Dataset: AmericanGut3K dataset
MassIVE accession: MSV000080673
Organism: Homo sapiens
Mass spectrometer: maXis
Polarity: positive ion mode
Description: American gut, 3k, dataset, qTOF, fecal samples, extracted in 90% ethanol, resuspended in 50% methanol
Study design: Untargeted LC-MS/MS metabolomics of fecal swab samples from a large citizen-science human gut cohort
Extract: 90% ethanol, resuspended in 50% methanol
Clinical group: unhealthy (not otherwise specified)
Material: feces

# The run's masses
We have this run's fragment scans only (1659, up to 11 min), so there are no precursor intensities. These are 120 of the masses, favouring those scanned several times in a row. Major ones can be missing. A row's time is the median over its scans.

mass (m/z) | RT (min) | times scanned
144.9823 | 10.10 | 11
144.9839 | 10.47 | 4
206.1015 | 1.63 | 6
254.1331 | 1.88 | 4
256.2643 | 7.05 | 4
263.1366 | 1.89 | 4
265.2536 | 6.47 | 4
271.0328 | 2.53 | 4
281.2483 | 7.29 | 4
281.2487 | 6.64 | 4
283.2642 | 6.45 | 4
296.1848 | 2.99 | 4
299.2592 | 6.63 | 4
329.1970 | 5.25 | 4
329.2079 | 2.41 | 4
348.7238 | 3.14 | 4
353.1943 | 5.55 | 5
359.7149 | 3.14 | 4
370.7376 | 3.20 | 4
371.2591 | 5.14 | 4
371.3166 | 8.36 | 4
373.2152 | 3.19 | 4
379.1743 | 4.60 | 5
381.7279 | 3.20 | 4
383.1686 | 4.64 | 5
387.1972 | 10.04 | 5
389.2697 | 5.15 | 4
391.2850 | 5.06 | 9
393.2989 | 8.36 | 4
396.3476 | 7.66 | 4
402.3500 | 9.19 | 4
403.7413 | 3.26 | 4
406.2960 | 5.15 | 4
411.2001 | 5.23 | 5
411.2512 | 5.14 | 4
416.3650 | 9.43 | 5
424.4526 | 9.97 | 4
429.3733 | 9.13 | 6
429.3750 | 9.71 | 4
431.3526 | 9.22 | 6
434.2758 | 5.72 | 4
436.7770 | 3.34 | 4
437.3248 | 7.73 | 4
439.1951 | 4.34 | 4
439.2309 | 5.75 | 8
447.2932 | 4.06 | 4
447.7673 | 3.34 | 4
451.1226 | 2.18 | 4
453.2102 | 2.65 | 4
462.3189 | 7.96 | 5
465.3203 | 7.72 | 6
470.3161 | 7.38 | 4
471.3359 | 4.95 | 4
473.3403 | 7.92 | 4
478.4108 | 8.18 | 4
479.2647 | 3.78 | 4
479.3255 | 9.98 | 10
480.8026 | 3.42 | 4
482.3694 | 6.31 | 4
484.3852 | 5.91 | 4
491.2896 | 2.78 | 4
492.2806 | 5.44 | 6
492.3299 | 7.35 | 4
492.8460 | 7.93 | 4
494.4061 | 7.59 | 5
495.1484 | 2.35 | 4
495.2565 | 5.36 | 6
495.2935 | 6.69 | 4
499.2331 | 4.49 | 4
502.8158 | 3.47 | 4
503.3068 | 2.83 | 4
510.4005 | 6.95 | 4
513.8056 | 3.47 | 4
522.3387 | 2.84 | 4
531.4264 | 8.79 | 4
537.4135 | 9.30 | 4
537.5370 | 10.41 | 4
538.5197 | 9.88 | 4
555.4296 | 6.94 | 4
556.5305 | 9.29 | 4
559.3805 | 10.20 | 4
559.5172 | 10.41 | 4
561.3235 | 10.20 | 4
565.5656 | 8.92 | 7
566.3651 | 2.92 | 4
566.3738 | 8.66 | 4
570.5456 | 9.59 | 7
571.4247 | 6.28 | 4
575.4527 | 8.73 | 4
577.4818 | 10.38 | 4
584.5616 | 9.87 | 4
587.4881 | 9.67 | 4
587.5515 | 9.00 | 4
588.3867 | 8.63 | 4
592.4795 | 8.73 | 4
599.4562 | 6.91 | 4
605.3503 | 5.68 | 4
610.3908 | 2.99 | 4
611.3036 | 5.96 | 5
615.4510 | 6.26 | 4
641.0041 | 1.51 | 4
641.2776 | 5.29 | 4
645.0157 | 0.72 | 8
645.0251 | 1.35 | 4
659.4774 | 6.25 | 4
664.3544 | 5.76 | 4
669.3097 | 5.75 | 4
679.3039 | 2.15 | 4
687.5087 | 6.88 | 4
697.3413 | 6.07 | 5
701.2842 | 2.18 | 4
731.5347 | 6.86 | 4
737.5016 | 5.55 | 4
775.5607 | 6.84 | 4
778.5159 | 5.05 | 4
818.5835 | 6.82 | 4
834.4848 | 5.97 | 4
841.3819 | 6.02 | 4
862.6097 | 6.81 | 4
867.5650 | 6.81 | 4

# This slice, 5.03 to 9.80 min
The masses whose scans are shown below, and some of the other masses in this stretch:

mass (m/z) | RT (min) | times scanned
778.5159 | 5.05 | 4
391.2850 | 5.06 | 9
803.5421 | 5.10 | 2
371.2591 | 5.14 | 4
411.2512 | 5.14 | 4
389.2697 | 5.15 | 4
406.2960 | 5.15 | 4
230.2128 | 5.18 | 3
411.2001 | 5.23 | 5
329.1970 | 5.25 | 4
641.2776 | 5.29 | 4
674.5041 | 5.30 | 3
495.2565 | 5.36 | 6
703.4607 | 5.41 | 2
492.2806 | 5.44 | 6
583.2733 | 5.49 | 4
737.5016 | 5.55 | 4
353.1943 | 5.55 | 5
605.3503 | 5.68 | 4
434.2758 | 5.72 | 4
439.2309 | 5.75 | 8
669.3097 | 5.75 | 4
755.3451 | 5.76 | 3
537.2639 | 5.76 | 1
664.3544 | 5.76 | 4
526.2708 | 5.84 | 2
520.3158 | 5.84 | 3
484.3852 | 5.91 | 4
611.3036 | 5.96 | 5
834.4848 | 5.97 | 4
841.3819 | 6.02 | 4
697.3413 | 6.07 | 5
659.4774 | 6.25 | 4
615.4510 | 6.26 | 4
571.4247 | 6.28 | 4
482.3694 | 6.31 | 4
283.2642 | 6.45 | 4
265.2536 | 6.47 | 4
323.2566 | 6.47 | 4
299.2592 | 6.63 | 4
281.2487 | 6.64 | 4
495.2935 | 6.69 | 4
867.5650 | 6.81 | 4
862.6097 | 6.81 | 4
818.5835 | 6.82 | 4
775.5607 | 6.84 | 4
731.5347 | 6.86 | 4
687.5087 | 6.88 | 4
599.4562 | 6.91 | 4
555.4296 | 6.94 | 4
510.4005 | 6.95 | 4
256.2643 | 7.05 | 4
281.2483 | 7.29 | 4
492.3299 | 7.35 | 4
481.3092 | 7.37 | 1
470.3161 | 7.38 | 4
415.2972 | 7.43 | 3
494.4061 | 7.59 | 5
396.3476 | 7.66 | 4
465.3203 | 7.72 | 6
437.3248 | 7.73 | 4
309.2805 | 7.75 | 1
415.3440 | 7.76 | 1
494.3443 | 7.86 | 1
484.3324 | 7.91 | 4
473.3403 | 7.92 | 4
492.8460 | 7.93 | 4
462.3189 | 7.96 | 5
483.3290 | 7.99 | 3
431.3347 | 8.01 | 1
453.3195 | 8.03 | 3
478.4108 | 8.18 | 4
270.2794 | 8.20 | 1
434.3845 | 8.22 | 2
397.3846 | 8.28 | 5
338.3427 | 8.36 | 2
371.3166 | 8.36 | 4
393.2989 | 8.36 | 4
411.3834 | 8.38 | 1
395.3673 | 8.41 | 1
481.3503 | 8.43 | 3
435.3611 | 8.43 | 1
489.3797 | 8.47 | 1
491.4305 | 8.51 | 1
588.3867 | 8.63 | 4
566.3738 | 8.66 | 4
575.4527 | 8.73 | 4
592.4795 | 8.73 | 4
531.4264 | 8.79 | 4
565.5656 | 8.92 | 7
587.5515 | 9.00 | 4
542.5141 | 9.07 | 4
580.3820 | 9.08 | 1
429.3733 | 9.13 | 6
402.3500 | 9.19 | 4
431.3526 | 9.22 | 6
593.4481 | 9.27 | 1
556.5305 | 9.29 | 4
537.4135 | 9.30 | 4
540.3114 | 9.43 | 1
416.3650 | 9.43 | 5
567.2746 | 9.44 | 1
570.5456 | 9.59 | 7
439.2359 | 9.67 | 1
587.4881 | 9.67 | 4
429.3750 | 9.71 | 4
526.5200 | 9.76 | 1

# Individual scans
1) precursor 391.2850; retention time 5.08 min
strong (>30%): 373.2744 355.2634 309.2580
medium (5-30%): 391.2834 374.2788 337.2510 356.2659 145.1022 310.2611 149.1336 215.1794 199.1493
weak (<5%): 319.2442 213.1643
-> Putatively 12-Ketolithocholic acid (C24H38O4, [M+H]+): CC(CCC(=O)O)C1CCC2C3CCC4CC(O)CCC4(C)C3CC(=O)C12C. Compound class: Steroids and steroid derivatives.
Peaks: m/z 145.1022 C11H13+ | m/z 149.1336 C11H17+ | m/z 199.1493 C15H19+ | m/z 213.1643 C16H21+ | m/z 215.1794 C16H23+ | m/z 309.2580 C23H33+ | m/z 319.2442 C24H31+ | m/z 355.2634 C24H35O2+ (loss of 2 H2O) | m/z 373.2744 C24H37O3+ (loss of H2O) | m/z 391.2834 precursor

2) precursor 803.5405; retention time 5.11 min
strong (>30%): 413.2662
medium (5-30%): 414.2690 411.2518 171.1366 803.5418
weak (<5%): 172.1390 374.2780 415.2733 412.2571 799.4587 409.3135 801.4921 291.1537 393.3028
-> Appears at about the same time as scan 1, and the two masses fit one molecule, C24H38O4, as [M+H]+ there and [2M+Na]+ here. The ion is then C48H76NaO8+.
Peaks: m/z 411.2518 C24H36NaO4+ | m/z 413.2662 C24H38NaO4+ | m/z 803.5418 precursor

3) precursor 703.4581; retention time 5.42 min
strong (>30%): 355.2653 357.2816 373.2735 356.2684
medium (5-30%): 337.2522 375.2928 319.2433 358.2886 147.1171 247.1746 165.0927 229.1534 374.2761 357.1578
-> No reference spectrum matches. No formula scored well. By mass alone: 147.1171 C11H15+.

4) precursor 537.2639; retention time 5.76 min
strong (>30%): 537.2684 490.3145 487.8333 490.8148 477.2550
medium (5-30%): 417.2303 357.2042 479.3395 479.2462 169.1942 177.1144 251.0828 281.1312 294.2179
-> Best ion formula, uncertain: C26H42NaO10+. A better scan would help confirm this. Much of the strong signal is not assigned to this ion.

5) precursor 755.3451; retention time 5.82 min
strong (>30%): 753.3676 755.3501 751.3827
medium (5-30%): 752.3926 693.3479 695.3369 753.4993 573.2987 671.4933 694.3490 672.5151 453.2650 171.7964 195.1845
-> Best ion formula, uncertain: C35H56NaO16+. This ion alone may not settle the call. Much of the strong signal is not assigned to this ion.

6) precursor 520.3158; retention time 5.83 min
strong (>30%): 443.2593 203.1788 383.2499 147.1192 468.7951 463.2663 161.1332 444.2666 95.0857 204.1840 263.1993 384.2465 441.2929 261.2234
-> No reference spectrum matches. No formula scored well. By mass alone: 161.1332 C12H17+, 95.0857 C7H11+.

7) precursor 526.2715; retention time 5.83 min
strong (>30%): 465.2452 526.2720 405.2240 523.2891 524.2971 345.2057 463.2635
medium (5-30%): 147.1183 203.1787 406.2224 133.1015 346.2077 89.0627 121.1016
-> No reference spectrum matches. No formula scored well. By mass alone: 147.1183 C11H15+, 121.1016 C9H13+.

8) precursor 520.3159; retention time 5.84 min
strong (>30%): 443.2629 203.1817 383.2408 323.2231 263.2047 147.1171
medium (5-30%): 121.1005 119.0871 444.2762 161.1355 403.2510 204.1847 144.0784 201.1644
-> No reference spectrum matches. No formula scored well. By mass alone: 147.1171 C11H15+, 119.0871 C9H11+.

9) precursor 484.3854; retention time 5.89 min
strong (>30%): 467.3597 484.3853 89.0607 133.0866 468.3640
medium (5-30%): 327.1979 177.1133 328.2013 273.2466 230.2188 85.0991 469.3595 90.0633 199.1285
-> Best ion formula, uncertain: C24H54NO8+. A better scan would help confirm this. (p = 0.70).
Possible structures for C24H50O8 [M+NH4]+ (probability): CCCCCCCCCCOCCOCCOCCOCCOCCOCCOCCO, p=0.24 | something else, p=0.76
Peaks: m/z 89.0607 C4H9O2+ | m/z 177.1133 C8H17O4+ | m/z 467.3597 C24H51O8+ (loss of NH3) | m/z 484.3853 precursor

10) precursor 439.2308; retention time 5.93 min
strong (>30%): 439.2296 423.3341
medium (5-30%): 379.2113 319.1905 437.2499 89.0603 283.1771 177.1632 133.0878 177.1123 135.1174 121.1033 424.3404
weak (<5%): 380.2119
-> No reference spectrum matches. No formula scored well. Neutral losses: C2H4O2 to 379.2113. By mass alone: 135.1174 C10H15+, 89.0603 C4H9O2+.

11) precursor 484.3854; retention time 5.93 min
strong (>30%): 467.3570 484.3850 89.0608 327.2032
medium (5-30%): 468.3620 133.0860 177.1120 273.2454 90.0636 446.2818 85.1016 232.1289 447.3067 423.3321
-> Best ion formula, uncertain: C24H54NO8+. A better scan would help confirm this.

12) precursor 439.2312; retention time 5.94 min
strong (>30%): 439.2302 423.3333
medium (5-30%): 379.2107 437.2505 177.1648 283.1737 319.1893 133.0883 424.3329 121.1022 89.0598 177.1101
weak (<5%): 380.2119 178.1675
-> Best ion formula, uncertain: C21H36NaO8+. A better scan would help confirm this.

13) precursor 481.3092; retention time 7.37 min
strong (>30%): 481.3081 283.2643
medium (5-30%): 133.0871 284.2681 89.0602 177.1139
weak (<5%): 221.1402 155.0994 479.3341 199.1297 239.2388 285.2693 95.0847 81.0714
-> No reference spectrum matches. No formula scored well. By mass alone: 89.0602 C4H9O2+.

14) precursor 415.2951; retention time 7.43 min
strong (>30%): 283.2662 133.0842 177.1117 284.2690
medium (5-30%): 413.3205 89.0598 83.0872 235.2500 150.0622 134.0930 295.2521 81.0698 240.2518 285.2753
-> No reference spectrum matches. No formula scored well. By mass alone: 89.0598 C4H9O2+, 81.0698 C6H9+.

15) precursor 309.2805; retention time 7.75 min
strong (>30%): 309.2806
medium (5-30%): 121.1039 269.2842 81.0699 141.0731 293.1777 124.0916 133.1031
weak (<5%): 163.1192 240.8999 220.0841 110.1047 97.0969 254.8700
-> Best ion formula, uncertain: C20H37O2+. A better scan would help confirm this.

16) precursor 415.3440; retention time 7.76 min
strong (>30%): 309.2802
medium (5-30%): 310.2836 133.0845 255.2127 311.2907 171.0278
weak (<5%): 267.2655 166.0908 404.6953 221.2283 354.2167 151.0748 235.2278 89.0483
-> [M+H]+ of C24H46O5; a weak lead is 2-[2-(2-hydroxyethoxy)ethoxy]ethyl (Z)-octadec-9-enoate, CCCCCCCCC=CCCCCCCCC(=O)OCCOCCOCCO or something close to it. (p = 0.53). Likely class: Fatty Acyls. A better scan would help confirm this.
Peaks: m/z 309.2802 C20H37O2+

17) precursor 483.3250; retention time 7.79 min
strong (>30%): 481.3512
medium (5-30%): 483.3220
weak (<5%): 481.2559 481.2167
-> Best ion formula, uncertain: C26H47N2O4S+. This ion alone may not settle the call. Much of the strong signal is not assigned to this ion.

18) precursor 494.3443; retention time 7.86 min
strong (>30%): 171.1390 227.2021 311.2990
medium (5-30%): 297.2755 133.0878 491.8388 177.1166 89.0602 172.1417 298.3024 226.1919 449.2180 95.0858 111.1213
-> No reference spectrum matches. No formula scored well. By mass alone: 95.0858 C7H11+, 89.0602 C4H9O2+.

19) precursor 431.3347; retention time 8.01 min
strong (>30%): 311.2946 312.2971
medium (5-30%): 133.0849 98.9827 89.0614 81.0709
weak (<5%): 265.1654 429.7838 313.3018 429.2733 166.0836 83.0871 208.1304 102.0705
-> Best ion formula, uncertain: C24H47O6+. A better scan would help confirm this. (p = 0.89).
Peaks: m/z 81.0709 C6H9+ | m/z 265.1654 C12H25O6+ | m/z 311.2946 C20H39O2+

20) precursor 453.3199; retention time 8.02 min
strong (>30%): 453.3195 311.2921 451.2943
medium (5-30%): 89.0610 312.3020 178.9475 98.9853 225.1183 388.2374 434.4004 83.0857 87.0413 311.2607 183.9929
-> Best ion formula, uncertain: C24H46NaO6+. This ion alone may not settle the call.

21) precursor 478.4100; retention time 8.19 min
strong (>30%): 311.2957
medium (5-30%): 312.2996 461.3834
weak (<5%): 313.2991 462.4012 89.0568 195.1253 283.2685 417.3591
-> Ion formula C26H56NO6+; adduct and structure open. Much of the strong signal is not assigned to this ion.

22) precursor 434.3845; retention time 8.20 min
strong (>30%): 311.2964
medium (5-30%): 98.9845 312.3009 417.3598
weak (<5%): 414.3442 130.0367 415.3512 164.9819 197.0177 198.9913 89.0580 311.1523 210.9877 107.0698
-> Ion formula C24H52NO5+; adduct and structure open. Much of the strong signal is not assigned to this ion.

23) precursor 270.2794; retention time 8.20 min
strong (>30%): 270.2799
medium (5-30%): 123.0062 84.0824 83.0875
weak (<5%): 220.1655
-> Best ion formula, uncertain: C17H36NO+. A better scan would help confirm this.

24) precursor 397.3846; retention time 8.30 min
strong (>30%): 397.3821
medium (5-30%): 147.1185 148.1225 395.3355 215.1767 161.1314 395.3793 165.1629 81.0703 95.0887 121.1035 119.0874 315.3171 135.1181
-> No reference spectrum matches. No formula scored well. By mass alone: 147.1185 C11H15+, 135.1181 C10H15+, 81.0703 C6H9+.

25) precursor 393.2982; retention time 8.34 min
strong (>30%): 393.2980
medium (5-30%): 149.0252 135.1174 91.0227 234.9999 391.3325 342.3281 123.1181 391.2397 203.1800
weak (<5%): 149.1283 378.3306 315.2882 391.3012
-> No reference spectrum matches. No formula scored well. By mass alone: 135.1174 C10H15+, 123.1181 C9H15+.

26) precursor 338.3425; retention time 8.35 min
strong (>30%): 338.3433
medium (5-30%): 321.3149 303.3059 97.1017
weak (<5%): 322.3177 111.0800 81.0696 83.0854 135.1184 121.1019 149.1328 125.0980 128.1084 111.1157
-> Ion formula C22H44NO+; adduct and structure open. A better scan would help confirm this.

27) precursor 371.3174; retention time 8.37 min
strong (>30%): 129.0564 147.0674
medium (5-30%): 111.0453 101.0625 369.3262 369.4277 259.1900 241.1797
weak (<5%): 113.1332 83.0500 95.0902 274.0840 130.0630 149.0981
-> Ion formula C22H43O4+; adduct and structure open. A better scan would help confirm this. (p = 0.91).
Peaks: m/z 83.0500 C5H7O+ | m/z 111.0453 C6H7O2+ | m/z 113.1332 C8H17+ | m/z 129.0564 C6H9O3+ | m/z 149.0981 C10H13O+

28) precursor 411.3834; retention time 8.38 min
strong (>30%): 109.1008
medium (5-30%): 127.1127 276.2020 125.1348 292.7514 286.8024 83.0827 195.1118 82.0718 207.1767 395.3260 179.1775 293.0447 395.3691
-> Best ion formula, uncertain: C26H51O3+. (p = 0.83).
Possible structures for C26H50O3 [M+H]+ (probability): 4-(oxolan-2-yl)butan-2-yl octadecanoate, CCCCCCCCCCCCCCCCCC(=O)OC(C)CCC1CCCO1, p=0.34 | 6-(oxiran-2-yl)hexyl octadecanoate, CCCCCCCCCCCCCCCCCC(=O)OCCCCCCC1CO1, p=0.10 | something else, p=0.56
Peaks: m/z 109.1008 C8H13+ | m/z 127.1127 C8H15O+ | m/z 207.1767 C14H23O+

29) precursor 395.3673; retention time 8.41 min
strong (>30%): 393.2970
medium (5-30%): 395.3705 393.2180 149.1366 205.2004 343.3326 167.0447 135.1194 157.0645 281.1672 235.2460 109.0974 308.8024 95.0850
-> Ion formula C29H47+; adduct and structure open. A better scan would help confirm this. Much of the strong signal is not assigned to this ion.

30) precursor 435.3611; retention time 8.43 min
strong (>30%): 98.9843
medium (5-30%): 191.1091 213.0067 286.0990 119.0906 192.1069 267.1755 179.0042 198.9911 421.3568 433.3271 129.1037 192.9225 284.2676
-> Best ion formula, uncertain: C24H52O4P+. (p = 0.68). Likely class: Organic phosphoric acids and derivatives.
Possible structures for C24H51O4P [M+H]+ (probability): Tris(2-ethylhexyl)phosphate, CCCCC(CC)COP(=O)(OCC(CC)CCCC)OCC(CC)CCCC, p=0.29 | didodecyl hydrogen phosphate, CCCCCCCCCCCCOP(=O)(O)OCCCCCCCCCCCC, p=0.03 | something else, p=0.68
Peaks: m/z 98.9843 H4O4P+

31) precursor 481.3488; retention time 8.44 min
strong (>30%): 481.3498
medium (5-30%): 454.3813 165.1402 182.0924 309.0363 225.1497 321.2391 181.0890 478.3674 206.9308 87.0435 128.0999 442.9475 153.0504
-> Ion formula C26H50NaO6+; adduct and structure open. This ion alone may not settle the call.

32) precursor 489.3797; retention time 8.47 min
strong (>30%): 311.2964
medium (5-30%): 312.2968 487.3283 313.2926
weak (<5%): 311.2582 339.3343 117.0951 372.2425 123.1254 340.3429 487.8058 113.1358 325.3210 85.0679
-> Likely formula C27H52O7 ([M+H]+, ion C27H53O7+). (p = 0.81).
Possible structures for C27H52O7 [M+H]+ (probability): CCCCCCCCCCCCCCCCCC(=O)OCCOCCOCCOCCC(=O)O, p=0.38 | CCCCCCCCCCCCCCCCCC(=O)OCCOCCOCCOCC(=O)OC, p=0.10 | something else, p=0.52
Peaks: m/z 311.2582 C19H35O3+ | m/z 311.2964 C20H39O2+

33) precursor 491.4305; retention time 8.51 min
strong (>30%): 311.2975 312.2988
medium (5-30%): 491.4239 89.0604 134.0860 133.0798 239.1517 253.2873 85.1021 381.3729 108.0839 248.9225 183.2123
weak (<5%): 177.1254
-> Ion formula C28H59O6+; adduct and structure open. A better scan would help confirm this. Much of the strong signal is not assigned to this ion.

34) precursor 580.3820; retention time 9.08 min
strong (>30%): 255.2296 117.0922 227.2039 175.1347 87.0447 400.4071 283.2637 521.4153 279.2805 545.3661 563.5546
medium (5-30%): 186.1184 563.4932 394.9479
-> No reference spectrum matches. No formula scored well. By mass alone: 117.0922 C6H13O2+, 87.0447 C4H7O2+.

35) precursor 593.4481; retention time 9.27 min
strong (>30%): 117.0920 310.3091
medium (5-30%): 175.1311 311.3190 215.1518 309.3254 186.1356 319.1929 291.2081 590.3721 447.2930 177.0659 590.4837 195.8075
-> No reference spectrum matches. No formula scored well. By mass alone: 117.0920 C6H13O2+.

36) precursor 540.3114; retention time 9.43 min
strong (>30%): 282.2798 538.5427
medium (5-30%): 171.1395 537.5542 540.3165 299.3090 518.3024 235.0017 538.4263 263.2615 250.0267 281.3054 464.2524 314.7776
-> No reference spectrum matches. No formula scored well. By mass alone: 171.1395 C10H19O2+.

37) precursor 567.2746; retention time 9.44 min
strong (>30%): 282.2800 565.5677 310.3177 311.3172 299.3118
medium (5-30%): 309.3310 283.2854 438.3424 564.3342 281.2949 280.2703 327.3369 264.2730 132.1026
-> Best ion formula, uncertain: C27H44NaO11+. The call may need more than this one scan. Much of the strong signal is not assigned to this ion.

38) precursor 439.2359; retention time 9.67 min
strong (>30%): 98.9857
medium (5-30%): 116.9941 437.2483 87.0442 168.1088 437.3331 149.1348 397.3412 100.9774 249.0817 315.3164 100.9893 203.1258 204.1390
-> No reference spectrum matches. No formula scored well. By mass alone: 87.0442 C4H7O2+.

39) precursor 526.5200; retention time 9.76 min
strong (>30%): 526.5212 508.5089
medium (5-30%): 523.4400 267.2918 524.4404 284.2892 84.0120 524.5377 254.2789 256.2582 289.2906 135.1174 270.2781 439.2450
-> Ion formula C33H68NO3+; adduct and structure open.

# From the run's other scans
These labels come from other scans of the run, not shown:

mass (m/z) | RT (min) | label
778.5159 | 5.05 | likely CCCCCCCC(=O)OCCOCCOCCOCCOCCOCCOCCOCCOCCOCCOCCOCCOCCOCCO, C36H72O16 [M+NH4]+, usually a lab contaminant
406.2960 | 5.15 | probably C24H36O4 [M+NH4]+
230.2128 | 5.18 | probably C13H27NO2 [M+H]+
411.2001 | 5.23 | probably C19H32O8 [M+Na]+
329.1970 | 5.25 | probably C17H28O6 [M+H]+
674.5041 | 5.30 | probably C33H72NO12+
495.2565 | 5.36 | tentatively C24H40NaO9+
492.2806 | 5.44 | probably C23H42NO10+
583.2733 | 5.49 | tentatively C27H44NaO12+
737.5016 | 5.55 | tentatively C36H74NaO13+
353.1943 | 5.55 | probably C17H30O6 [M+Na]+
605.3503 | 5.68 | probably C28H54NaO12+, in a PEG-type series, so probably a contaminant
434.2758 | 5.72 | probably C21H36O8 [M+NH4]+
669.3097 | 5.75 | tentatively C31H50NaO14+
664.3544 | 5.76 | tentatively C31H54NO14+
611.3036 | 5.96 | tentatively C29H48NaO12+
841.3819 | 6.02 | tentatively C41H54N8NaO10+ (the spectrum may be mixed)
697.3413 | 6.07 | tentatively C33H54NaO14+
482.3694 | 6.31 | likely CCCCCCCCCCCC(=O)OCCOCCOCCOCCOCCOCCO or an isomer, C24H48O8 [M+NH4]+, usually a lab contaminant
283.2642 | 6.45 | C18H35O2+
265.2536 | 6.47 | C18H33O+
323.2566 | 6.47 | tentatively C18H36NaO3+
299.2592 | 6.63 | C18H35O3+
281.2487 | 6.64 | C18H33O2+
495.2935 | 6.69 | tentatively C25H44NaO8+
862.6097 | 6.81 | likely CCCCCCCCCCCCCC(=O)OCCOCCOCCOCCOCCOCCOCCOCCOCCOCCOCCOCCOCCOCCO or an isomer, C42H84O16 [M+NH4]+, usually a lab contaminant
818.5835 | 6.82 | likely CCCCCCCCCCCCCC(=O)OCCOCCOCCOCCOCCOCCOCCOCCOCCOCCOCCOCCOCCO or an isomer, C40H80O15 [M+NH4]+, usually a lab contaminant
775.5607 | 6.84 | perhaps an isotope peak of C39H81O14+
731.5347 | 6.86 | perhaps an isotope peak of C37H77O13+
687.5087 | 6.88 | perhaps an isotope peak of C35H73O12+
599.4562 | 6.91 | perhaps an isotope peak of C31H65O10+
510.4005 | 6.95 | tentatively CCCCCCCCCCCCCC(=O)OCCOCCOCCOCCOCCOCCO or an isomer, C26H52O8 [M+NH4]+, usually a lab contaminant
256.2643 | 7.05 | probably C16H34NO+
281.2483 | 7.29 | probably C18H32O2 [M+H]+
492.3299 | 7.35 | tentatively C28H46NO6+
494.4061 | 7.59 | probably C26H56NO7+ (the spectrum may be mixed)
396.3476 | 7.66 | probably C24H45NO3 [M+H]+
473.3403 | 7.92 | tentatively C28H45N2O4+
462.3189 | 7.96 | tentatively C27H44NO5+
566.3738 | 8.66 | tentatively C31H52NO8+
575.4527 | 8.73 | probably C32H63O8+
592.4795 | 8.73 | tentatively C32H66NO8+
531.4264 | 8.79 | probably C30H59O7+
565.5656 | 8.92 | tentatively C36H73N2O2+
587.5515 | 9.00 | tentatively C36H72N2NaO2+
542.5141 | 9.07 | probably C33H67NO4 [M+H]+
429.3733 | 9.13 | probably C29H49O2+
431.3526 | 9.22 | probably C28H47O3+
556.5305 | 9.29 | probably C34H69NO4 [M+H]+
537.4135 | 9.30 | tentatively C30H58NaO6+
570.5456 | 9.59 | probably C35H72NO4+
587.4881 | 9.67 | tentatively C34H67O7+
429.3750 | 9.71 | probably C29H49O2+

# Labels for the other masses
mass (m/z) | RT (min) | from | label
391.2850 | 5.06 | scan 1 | putatively 12-Ketolithocholic acid, C24H38O4 [M+H]+
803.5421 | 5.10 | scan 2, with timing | probably [2M+Na]+ of the molecule that gives 391.2850 (putatively 12-Ketolithocholic acid)
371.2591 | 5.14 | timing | probably [M+H-H2O]+ of the molecule that gives 406.2960 (C24H36O4)
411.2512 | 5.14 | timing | probably [M+Na]+ of the molecule that gives 406.2960 (C24H36O4)
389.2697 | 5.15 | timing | probably [M+H]+ of the molecule that gives 406.2960 (C24H36O4)
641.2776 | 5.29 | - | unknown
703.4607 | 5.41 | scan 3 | unknown
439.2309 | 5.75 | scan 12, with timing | probably [M+Na]+ of the molecule that gives 434.2758 (C21H36O8)
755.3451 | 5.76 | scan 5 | tentatively C35H56NaO16+ (the spectrum may be mixed)
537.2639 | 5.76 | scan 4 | tentatively C26H42NaO10+ (the spectrum may be mixed)
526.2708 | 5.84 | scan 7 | unknown
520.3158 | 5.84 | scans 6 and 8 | unknown
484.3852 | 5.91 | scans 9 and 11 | tentatively C24H54NO8+
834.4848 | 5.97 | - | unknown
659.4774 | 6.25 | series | probably a PEG-type polymer or detergent, in a series with steps of C2H4O
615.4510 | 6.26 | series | probably a PEG-type polymer or detergent, in a series with steps of C2H4O
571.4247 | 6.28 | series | probably a PEG-type polymer or detergent, in a series with steps of C2H4O
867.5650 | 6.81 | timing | probably [M+Na]+ of the molecule that gives 862.6097 (C42H84O16), usually a lab contaminant
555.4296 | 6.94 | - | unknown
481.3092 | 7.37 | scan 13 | unknown
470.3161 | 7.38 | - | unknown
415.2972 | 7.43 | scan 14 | unknown
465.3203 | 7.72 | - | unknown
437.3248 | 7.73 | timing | probably [M+Na]+ of the molecule that gives 415.3440 (C24H46O5), usually a lab contaminant
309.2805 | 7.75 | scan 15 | tentatively C20H37O2+
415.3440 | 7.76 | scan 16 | tentatively 2-[2-(2-hydroxyethoxy)ethoxy]ethyl (Z)-octadec-9-enoate or an isomer, C24H46O5 [M+H]+, usually a lab contaminant
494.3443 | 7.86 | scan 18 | unknown
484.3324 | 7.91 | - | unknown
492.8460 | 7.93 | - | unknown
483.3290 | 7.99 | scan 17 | tentatively C26H47N2O4S+ (the spectrum may be mixed)
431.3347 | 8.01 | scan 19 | tentatively C24H47O6+
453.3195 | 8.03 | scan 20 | tentatively C24H46NaO6+
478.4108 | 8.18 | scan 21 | probably C26H56NO6+ (the spectrum may be mixed)
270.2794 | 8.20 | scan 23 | tentatively C17H36NO+
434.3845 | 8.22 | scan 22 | probably C24H52NO5+ (the spectrum may be mixed)
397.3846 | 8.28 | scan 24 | unknown
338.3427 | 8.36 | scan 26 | probably C22H44NO+
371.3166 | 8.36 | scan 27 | probably C22H43O4+
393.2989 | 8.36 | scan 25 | unknown
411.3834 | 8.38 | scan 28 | tentatively C26H51O3+
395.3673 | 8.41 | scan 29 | probably C29H47+ (the spectrum may be mixed)
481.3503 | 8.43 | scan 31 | probably C26H50NaO6+
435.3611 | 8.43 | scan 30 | tentatively C24H52O4P+
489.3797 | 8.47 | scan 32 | probably C27H52O7 [M+H]+
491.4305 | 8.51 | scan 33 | probably C28H59O6+ (the spectrum may be mixed)
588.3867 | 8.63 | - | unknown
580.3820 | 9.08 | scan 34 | unknown
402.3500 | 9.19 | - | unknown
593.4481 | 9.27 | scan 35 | unknown
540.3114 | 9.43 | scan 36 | unknown
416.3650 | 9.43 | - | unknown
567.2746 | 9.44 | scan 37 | tentatively C27H44NaO11+ (the spectrum may be mixed)
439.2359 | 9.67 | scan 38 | unknown
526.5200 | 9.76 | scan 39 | probably C33H68NO3+

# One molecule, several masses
- At 5.06 min, 2 masses probably come from one molecule, putatively 12-Ketolithocholic acid (C24H38O4): 391.2850 [M+H]+ and 803.5421 [2M+Na]+.
- At 5.15 min, 4 masses probably come from one molecule, C24H36O4: 406.2960 [M+NH4]+, 389.2697 [M+H]+, 411.2512 [M+Na]+ and 371.2591 [M+H-H2O]+.
- At 5.72 min, 2 masses probably come from one molecule, C21H36O8: 434.2758 [M+NH4]+ and 439.2309 [M+Na]+.
- At 6.81 min, 2 masses probably come from one molecule, likely CCCCCCCCCCCCCC(=O)OCCOCCOCCOCCOCCOCCOCCOCCOCCOCCOCCOCCOCCOCCO or an isomer (C42H84O16), usually a lab contaminant: 862.6097 [M+NH4]+ and 867.5650 [M+Na]+.
- At 7.76 min, 2 masses probably come from one molecule, tentatively 2-[2-(2-hydroxyethoxy)ethoxy]ethyl (Z)-octadec-9-enoate or an isomer (C24H46O5), usually a lab contaminant: 415.3440 [M+H]+ and 437.3248 [M+Na]+.